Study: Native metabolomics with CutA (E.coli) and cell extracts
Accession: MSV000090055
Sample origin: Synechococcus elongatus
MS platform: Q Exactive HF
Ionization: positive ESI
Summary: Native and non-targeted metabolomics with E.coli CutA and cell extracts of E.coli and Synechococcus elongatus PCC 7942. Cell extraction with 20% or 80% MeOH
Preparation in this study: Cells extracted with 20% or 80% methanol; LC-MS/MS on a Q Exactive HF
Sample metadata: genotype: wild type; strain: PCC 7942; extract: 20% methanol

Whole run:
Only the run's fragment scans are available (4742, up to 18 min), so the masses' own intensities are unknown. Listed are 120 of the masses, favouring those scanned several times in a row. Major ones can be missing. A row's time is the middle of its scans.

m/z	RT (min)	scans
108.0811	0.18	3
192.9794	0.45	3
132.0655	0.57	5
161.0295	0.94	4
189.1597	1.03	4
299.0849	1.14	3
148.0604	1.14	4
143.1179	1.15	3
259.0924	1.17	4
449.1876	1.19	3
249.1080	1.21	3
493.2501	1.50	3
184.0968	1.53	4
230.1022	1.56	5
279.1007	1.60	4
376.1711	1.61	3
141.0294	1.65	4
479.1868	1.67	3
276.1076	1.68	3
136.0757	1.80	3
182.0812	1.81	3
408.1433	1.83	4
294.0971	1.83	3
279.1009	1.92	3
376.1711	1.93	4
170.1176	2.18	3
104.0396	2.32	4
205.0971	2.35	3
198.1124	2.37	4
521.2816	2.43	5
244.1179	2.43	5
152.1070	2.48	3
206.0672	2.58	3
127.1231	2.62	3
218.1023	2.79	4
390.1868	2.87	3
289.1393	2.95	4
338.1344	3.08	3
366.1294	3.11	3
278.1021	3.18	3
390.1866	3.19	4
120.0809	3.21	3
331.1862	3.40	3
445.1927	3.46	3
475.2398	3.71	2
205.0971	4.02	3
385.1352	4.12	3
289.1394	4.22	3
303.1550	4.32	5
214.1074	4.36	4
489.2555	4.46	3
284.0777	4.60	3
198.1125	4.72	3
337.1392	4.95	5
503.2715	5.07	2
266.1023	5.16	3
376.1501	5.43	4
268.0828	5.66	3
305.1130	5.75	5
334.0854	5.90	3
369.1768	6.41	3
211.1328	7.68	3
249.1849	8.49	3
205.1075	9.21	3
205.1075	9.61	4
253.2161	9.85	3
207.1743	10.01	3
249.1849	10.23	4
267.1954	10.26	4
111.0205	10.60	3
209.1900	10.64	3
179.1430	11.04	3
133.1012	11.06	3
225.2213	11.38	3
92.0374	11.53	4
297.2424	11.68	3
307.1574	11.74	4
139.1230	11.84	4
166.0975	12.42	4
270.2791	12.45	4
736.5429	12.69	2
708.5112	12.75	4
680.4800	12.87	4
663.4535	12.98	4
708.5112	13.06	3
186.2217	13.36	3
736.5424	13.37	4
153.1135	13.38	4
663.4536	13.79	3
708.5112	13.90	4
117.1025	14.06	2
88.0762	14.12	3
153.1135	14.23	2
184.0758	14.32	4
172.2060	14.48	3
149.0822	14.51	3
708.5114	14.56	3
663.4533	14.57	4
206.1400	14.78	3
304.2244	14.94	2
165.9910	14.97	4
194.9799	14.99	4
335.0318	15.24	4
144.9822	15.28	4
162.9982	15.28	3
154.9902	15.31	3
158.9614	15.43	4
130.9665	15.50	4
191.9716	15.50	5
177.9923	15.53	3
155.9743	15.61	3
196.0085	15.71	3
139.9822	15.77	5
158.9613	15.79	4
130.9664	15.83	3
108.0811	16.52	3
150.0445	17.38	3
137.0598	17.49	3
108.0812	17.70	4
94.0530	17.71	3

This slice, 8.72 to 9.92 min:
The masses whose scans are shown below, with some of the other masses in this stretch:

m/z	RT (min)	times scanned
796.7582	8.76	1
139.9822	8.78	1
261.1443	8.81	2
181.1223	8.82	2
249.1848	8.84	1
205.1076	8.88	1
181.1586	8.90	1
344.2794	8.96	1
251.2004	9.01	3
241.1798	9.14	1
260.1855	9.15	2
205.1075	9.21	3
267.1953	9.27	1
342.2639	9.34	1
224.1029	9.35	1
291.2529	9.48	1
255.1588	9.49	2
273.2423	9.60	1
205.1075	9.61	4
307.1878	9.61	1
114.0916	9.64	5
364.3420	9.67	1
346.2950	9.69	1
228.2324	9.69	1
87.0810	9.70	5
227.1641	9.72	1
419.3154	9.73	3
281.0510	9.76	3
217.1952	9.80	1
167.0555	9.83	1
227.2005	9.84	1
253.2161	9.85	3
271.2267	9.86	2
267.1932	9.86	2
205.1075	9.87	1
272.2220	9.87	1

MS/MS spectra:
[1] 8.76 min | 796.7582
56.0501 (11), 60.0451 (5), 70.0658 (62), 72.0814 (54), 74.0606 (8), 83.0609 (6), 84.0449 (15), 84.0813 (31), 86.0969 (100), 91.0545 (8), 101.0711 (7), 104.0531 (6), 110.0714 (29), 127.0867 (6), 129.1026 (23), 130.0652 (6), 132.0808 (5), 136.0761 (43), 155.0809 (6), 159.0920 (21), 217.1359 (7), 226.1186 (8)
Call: Fragments with one fitting formula: 159.0920 C10H11N2+, 136.0761 C8H10NO+, 132.0808 C9H10N+, 130.0652 C9H8N+, 129.1026 C6H13N2O+, 127.0867 C6H11N2O+, 110.0714 C5H8N3+, 101.0711 C4H9N2O+, 91.0545 C7H7+, 86.0969 C5H12N+, 84.0813 C5H10N+, 84.0449 C4H6NO+, 83.0609 C4H7N2+, 74.0606 C3H8NO+. Commonly read as 159.0920 (tryptophan immonium), 136.0761 (tyrosine immonium), 110.0714 (histidine immonium), though other structures fit.

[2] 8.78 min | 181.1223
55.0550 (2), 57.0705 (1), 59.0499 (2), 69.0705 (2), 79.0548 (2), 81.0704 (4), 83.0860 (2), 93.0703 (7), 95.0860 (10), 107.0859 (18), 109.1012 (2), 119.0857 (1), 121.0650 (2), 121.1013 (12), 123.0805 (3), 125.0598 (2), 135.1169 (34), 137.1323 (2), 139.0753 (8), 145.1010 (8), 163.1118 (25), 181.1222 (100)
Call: Dihydroactinidiolide, C11H16O2, [M+H]+, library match (level 2). SMILES CC1(C)CCCC2(C)OC(=O)C=C12.
Peak formulas, by exact mass: 55.0550 C4H7+ | 57.0705 C4H9+ | 59.0499 C3H7O+ | 69.0705 C5H9+ | 79.0548 C6H7+ | 81.0704 C6H9+ | 83.0860 C6H11+ loss of C5H6O2 | 93.0703 C7H9+ loss of C4H8O2 | 95.0860 C7H11+ loss of C4H6O2 | 107.0859 C8H11+ loss of C3H6O2 | 109.1012 C8H13+ loss of C3H4O2 | 119.0857 C9H11+ loss of C2H6O2 | 121.0650 C8H9O+ loss of C3H8O | 121.1013 C9H13+ loss of C2H4O2 | 123.0805 C8H11O+ loss of C3H6O | 125.0598 C7H9O2+ loss of C4H8 | 135.1169 C10H15+ loss of CH2O2 | 137.1323 C10H17+ loss of CO2 | 139.0753 C8H11O2+ loss of C3H6 | 145.1010 C11H13+ loss of 2 H2O | 163.1118 C11H15O+ loss of H2O | 181.1222 precursor

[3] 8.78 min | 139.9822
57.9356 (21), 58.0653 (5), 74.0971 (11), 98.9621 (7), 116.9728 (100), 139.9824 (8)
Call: Reads as inorganic or metal-containing ion. Estimated probability 0.65.

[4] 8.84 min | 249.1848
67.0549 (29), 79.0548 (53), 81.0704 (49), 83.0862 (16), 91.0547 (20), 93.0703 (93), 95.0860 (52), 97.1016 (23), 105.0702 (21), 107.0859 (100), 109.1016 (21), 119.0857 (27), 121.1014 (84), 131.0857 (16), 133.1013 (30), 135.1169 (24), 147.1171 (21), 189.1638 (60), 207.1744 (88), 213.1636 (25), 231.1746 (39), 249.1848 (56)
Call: The ion is C16H25O2+. Estimated probability 1.00.
Peak formulas, by exact mass: 67.0549 C5H7+ | 79.0548 C6H7+ | 81.0704 C6H9+ | 83.0862 C6H11+ | 91.0547 C7H7+ | 93.0703 C7H9+ | 95.0860 C7H11+ | 97.1016 C7H13+ | 105.0702 C8H9+ | 107.0859 C8H11+ | 109.1016 C8H13+ | 119.0857 C9H11+ | 121.1014 C9H13+ | 131.0857 C10H11+ | 133.1013 C10H13+ | 135.1169 C10H15+ | 147.1171 C11H15+ | 189.1638 C14H21+ loss of C2H4O2 | 207.1744 C14H23O+ loss of C2H2O | 213.1636 C16H21+ loss of 2 H2O | 231.1746 C16H23O+ loss of H2O | 249.1848 precursor

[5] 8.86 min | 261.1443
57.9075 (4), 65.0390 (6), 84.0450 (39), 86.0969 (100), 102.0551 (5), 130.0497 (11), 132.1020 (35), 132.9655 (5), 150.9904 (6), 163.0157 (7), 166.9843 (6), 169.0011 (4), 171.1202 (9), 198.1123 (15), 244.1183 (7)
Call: Tentatively 2-[[(4S)-4-amino-4-carboxybutanoyl]amino]hexanoic acid, CCCCC(NC(=O)CCC(N)C(=O)O)C(=O)O or a related isomer (C11H20N2O5, [M+H]+). Estimated probability 0.51.
Peak formulas, by exact mass: 65.0390 C5H5+ | 84.0450 C4H6NO+ | 86.0969 C5H12N+ | 102.0551 C4H8NO2+ | 130.0497 C5H8NO3+ | 132.1020 C6H14NO2+ | 198.1123 C10H16NO3+ loss of CH5NO2 | 244.1183 C11H18NO5+ loss of NH3

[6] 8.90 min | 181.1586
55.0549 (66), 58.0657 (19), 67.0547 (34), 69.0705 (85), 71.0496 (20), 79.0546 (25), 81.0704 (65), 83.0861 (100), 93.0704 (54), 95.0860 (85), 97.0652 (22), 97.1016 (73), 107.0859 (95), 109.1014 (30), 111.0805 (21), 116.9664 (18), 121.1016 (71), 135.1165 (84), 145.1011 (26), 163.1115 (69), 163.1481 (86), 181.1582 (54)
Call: The ion is C12H21O+. Estimated probability 1.00.
Peak formulas, by exact mass: 55.0549 C4H7+ | 67.0547 C5H7+ | 69.0705 C5H9+ | 71.0496 C4H7O+ | 79.0546 C6H7+ | 81.0704 C6H9+ | 83.0861 C6H11+ loss of C6H10O | 93.0704 C7H9+ loss of C5H12O | 95.0860 C7H11+ loss of C5H10O | 97.0652 C6H9O+ loss of C6H12 | 97.1016 C7H13+ loss of C5H8O | 107.0859 C8H11+ loss of C4H10O | 109.1014 C8H13+ loss of C4H8O | 111.0805 C7H11O+ loss of C5H10 | 121.1016 C9H13+ loss of C3H8O | 135.1165 C10H15+ loss of C2H6O | 163.1481 C12H19+ loss of H2O | 181.1582 precursor

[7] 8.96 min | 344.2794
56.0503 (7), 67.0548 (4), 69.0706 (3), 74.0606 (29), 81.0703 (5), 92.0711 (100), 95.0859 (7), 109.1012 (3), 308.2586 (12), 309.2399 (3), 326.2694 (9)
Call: The ion is C19H38NO4+. Estimated probability 1.00.
Peak formulas, by exact mass: 56.0503 C3H6N+ | 74.0606 C3H8NO+ | 81.0703 C6H9+ | 92.0711 C3H10NO2+ | 95.0859 C7H11+ | 308.2586 C19H34NO2+ loss of 2 H2O | 326.2694 C19H36NO3+ loss of H2O

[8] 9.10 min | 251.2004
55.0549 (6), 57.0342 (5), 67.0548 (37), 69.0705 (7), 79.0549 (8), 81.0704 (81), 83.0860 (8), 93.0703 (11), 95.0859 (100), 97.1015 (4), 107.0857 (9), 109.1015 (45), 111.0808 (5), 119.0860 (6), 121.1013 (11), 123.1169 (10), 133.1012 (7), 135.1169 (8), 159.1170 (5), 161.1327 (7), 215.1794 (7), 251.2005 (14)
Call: The ion is C16H27O2+. Estimated probability 1.00.
Peak formulas, by exact mass: 55.0549 C4H7+ | 57.0342 C3H5O+ | 67.0548 C5H7+ | 69.0705 C5H9+ | 79.0549 C6H7+ | 81.0704 C6H9+ | 83.0860 C6H11+ | 93.0703 C7H9+ | 95.0859 C7H11+ | 97.1015 C7H13+ | 107.0857 C8H11+ | 109.1015 C8H13+ | 111.0808 C7H11O+ | 119.0860 C9H11+ | 121.1013 C9H13+ | 123.1169 C9H15+ | 133.1012 C10H13+ | 135.1169 C10H15+ | 161.1327 C12H17+ loss of C4H10O2 | 215.1794 C16H23+ loss of 2 H2O | 251.2005 precursor

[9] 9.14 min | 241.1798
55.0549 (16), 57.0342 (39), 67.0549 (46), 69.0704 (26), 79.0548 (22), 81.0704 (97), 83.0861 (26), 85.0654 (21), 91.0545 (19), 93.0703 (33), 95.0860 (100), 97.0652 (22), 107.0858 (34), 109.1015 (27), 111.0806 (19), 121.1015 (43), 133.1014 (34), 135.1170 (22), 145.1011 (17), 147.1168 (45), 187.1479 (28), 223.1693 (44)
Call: Ion formula probably C14H25O3+. The call may need more than this one scan. Estimated probability 0.77.
Peak formulas, by exact mass: 55.0549 C4H7+ | 57.0342 C3H5O+ | 67.0549 C5H7+ | 69.0704 C5H9+ | 79.0548 C6H7+ | 81.0704 C6H9+ | 83.0861 C6H11+ | 85.0654 C5H9O+ | 91.0545 C7H7+ | 93.0703 C7H9+ | 95.0860 C7H11+ | 97.0652 C6H9O+ | 107.0858 C8H11+ | 109.1015 C8H13+ | 111.0806 C7H11O+ | 121.1015 C9H13+ | 135.1170 C10H15+ | 145.1011 C11H13+ | 147.1168 C11H15+ | 187.1479 C14H19+ loss of 3 H2O | 223.1693 C14H23O2+ loss of H2O

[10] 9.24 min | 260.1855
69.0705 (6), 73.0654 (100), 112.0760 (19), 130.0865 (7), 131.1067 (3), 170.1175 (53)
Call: The ion is C13H26NO4+. Estimated probability 0.98.
Peak formulas, by exact mass: 69.0705 C5H9+ | 73.0654 C4H9O+ | 112.0760 C6H10NO+ | 130.0865 C6H12NO2+ | 170.1175 C9H16NO2+ loss of C4H10O2

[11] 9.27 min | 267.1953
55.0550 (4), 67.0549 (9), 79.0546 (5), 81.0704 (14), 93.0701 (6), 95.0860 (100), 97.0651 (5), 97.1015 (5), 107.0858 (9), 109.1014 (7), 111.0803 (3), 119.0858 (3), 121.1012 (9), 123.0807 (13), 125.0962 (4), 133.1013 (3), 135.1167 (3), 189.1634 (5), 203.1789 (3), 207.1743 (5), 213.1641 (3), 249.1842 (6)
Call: The ion is C16H27O3+. Estimated probability 0.99.
Peak formulas, by exact mass: 55.0550 C4H7+ | 67.0549 C5H7+ | 79.0546 C6H7+ | 81.0704 C6H9+ | 93.0701 C7H9+ | 95.0860 C7H11+ | 97.0651 C6H9O+ | 97.1015 C7H13+ | 107.0858 C8H11+ | 109.1014 C8H13+ | 121.1012 C9H13+ | 123.0807 C8H11O+ | 189.1634 C14H21+ loss of C2H6O3 | 207.1743 C14H23O+ loss of C2H4O2

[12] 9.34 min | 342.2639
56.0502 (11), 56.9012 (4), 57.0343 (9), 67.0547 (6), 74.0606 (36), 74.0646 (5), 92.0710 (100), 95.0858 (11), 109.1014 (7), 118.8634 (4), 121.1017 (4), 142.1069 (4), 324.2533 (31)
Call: The ion is C19H36NO4+. Estimated probability 0.99.
Peak formulas, by exact mass: 56.0502 C3H6N+ | 57.0343 C3H5O+ | 67.0547 C5H7+ | 74.0606 C3H8NO+ | 92.0710 C3H10NO2+ | 95.0858 C7H11+ | 109.1014 C8H13+ | 121.1017 C9H13+ | 324.2533 C19H34NO3+ loss of H2O

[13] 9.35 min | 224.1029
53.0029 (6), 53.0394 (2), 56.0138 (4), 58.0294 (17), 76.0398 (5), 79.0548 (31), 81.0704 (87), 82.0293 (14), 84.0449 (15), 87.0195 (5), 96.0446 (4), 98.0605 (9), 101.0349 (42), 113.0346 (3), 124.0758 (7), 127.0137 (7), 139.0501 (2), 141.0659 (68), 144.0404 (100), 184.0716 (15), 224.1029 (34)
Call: Likely formula C10H13N3O3 ([M+H]+, ion C10H14N3O3+). Estimated probability 0.97.
Peak formulas, by exact mass: 53.0029 C3HO+ | 58.0294 C2H4NO+ | 76.0398 C2H6NO2+ | 79.0548 C6H7+ | 81.0704 C6H9+ | 82.0293 C4H4NO+ | 84.0449 C4H6NO+ | 87.0195 C2H3N2O2+ | 96.0446 C5H6NO+ | 98.0605 C5H8NO+ | 101.0349 C3H5N2O2+ | 124.0758 C7H10NO+ | 127.0137 C4H3N2O3+ loss of C6H11N | 141.0659 C6H9N2O2+ loss of C4H5NO | 144.0404 C4H6N3O3+ loss of C6H8 | 184.0716 C7H10N3O3+ loss of C3H4 | 224.1029 precursor

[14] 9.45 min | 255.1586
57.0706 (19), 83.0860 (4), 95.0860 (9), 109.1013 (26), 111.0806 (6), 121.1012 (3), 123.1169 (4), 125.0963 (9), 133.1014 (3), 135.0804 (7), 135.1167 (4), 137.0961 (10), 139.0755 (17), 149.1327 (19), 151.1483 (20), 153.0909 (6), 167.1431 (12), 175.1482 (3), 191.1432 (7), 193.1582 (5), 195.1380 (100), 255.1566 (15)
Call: Likely formula C14H22O4 ([M+H]+, ion C14H23O4+). Estimated probability 0.91.
Peak formulas, by exact mass: 57.0706 C4H9+ | 95.0860 C7H11+ | 109.1013 C8H13+ | 111.0806 C7H11O+ | 123.1169 C9H15+ | 125.0963 C8H13O+ | 135.0804 C9H11O+ | 137.0961 C9H13O+ | 139.0755 C8H11O2+ | 149.1327 C11H17+ | 151.1483 C11H19+ | 153.0909 C9H13O2+ | 167.1431 C11H19O+ loss of C3H4O3 | 191.1432 C13H19O+ loss of CH2O2 + H2O | 193.1582 C13H21O+ loss of CH2O3 | 195.1380 C12H19O2+ loss of C2H4O2 | 255.1566 precursor

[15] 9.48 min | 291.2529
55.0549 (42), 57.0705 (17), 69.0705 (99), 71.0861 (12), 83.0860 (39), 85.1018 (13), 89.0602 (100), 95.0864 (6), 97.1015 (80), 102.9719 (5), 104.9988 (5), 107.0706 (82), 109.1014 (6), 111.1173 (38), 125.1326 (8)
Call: Likely formula C16H34O4 ([M+H]+, ion C16H35O4+). Estimated probability 1.00.
Peak formulas, by exact mass: 55.0549 C4H7+ | 57.0705 C4H9+ | 69.0705 C5H9+ | 71.0861 C5H11+ | 83.0860 C6H11+ | 85.1018 C6H13+ | 95.0864 C7H11+ | 97.1015 C7H13+ | 107.0706 C4H11O3+ | 109.1014 C8H13+ | 111.1173 C8H15+ | 125.1326 C9H17+

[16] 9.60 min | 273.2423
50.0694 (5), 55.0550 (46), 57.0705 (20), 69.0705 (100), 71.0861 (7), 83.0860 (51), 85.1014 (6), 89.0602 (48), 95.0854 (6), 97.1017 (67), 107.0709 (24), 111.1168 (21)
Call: Likely formula C16H32O3 ([M+H]+, ion C16H33O3+). Estimated probability 0.94.
Peak formulas, by exact mass: 55.0550 C4H7+ | 57.0705 C4H9+ | 69.0705 C5H9+ | 71.0861 C5H11+ | 83.0860 C6H11+ | 85.1014 C6H13+ | 95.0854 C7H11+ | 97.1017 C7H13+ | 107.0709 C4H11O3+ | 111.1168 C8H15+

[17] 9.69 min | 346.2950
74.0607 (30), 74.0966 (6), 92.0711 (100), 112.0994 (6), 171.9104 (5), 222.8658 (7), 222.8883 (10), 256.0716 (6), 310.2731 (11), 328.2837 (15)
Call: Likely formula C19H39NO4 ([M+H]+, ion C19H40NO4+). Estimated probability 0.93.
Candidates for C19H39NO4 [M+H]+, with the chance of each: 0.16 CCCCCCCCCCCCCCC(O)C(=O)NC(CO)CO (in silico) | 0.84 something else
Peak formulas, by exact mass: 74.0607 C3H8NO+ | 74.0966 C4H12N+ | 92.0711 C3H10NO2+

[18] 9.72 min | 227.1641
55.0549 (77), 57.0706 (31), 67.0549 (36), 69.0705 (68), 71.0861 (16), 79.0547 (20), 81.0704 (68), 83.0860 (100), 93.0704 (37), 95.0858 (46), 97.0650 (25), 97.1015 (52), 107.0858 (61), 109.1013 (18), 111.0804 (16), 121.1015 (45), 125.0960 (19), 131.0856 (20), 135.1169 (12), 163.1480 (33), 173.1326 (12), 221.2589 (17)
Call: The ion is C13H23O3+. Estimated probability 1.00.
Peak formulas, by exact mass: 55.0549 C4H7+ | 57.0706 C4H9+ | 67.0549 C5H7+ | 69.0705 C5H9+ | 71.0861 C5H11+ | 79.0547 C6H7+ | 81.0704 C6H9+ | 83.0860 C6H11+ | 93.0704 C7H9+ | 95.0858 C7H11+ | 97.0650 C6H9O+ | 97.1015 C7H13+ | 107.0858 C8H11+ | 109.1013 C8H13+ | 111.0804 C7H11O+ | 121.1015 C9H13+ | 125.0960 C8H13O+ | 131.0856 C10H11+ | 135.1169 C10H15+ loss of C3H8O3 | 163.1480 C12H19+ loss of CH2O2 + H2O | 173.1326 C13H17+ loss of 3 H2O

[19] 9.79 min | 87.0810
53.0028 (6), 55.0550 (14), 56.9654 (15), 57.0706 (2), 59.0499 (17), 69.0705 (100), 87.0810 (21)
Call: Likely formula C5H10O ([M+H]+, ion C5H11O+). Estimated probability 0.89.
Candidates for C5H10O [M+H]+, with the chance of each: 0.28 Pentanal, CCCCC=O | 0.06 Cyclopentanol, OC1CCCC1 | 0.05 1-Penten-3-ol, C=CC(O)CC | 0.05 Tetrahydropyran, C1CCOCC1 | 0.56 something else
Peak formulas, by exact mass: 55.0550 C4H7+ loss of CH4O | 59.0499 C3H7O+ loss of C2H4 | 69.0705 C5H9+ loss of H2O | 87.0810 precursor

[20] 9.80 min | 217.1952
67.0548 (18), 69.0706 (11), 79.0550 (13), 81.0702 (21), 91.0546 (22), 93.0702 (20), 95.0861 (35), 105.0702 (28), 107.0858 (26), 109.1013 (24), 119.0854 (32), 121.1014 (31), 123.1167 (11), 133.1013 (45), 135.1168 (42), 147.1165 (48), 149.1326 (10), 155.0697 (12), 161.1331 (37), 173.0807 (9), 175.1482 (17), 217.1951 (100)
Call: The ion is C16H25+. Estimated probability 1.00.
Peak formulas, by exact mass: 67.0548 C5H7+ | 69.0706 C5H9+ | 79.0550 C6H7+ | 81.0702 C6H9+ | 91.0546 C7H7+ | 93.0702 C7H9+ | 95.0861 C7H11+ | 105.0702 C8H9+ | 107.0858 C8H11+ | 109.1013 C8H13+ | 119.0854 C9H11+ loss of C7H14 | 121.1014 C9H13+ loss of C7H12 | 123.1167 C9H15+ loss of C7H10 | 133.1013 C10H13+ loss of C6H12 | 135.1168 C10H15+ loss of C6H10 | 147.1165 C11H15+ loss of C5H10 | 149.1326 C11H17+ loss of C5H8 | 161.1331 C12H17+ loss of C4H8 | 175.1482 C13H19+ loss of C3H6 | 217.1951 precursor

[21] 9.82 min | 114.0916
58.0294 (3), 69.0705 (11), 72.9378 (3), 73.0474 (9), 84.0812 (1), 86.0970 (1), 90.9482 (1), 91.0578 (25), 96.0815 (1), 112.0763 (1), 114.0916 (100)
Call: Likely formula C6H11NO ([M+H]+, ion C6H12NO+).

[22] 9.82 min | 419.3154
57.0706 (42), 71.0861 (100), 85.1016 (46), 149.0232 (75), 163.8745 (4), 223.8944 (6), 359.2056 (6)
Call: Fragments with one fitting formula: 149.0232 C8H5O3+, 85.1016 C6H13+. Commonly read as 149.0232 (phthalate), though other structures fit.

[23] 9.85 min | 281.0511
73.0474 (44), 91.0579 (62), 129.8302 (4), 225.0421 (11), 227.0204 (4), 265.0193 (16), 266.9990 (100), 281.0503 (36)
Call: Reads as siloxane background ion. Estimated probability 0.95.

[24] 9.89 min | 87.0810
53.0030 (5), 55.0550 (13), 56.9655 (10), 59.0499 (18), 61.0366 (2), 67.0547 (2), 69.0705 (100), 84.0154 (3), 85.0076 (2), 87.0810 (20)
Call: Likely formula C5H10O ([M+H]+, ion C5H11O+). Estimated probability 0.89.
Candidates for C5H10O [M+H]+, with the chance of each: 0.28 Pentanal, CCCCC=O | 0.06 Cyclopentanol, OC1CCCC1 | 0.05 1-Penten-3-ol, C=CC(O)CC | 0.05 Tetrahydropyran, C1CCOCC1 | 0.56 something else
Peak formulas, by exact mass: 55.0550 C4H7+ loss of CH4O | 59.0499 C3H7O+ loss of C2H4 | 69.0705 C5H9+ loss of H2O | 87.0810 precursor

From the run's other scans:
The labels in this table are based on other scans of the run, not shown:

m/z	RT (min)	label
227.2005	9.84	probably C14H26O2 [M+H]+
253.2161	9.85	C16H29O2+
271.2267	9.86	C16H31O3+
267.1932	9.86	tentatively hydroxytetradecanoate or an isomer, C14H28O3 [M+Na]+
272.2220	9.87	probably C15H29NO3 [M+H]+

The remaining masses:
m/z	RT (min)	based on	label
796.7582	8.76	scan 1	unknown
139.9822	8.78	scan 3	probably an inorganic or metal-containing ion
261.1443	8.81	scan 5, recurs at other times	tentatively 2-[[(4S)-4-amino-4-carboxybutanoyl]amino]hexanoic acid or an isomer, C11H20N2O5 [M+H]+ (perhaps background, or a peak's tail)
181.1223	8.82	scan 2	putatively Dihydroactinidiolide, C11H16O2 [M+H]+
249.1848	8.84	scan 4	C16H25O2+
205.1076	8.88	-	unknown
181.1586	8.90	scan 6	C12H21O+
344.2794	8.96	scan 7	C19H38NO4+
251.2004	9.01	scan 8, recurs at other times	C16H27O2+ (perhaps background, or a peak's tail)
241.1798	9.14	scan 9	tentatively C14H25O3+
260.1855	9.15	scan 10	C13H26NO4+
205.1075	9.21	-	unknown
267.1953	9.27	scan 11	C16H27O3+
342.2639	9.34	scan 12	C19H36NO4+
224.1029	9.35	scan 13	probably C10H13N3O3 [M+H]+
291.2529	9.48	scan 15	probably C16H34O4 [M+H]+
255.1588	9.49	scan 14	probably C14H22O4 [M+H]+
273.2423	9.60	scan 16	probably C16H32O3 [M+H]+
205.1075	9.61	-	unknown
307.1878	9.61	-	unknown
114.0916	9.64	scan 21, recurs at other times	probably C6H11NO [M+H]+ (perhaps background, or a peak's tail)
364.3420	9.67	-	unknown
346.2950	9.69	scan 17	probably C19H39NO4 [M+H]+
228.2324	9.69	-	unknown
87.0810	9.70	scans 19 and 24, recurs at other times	probably C5H10O [M+H]+ (perhaps background, or a peak's tail)
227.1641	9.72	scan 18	C13H23O3+
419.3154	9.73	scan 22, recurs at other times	unknown (perhaps background, or a peak's tail)
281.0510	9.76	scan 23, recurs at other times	probably a siloxane background ion (perhaps background, or a peak's tail)
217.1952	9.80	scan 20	C16H25+
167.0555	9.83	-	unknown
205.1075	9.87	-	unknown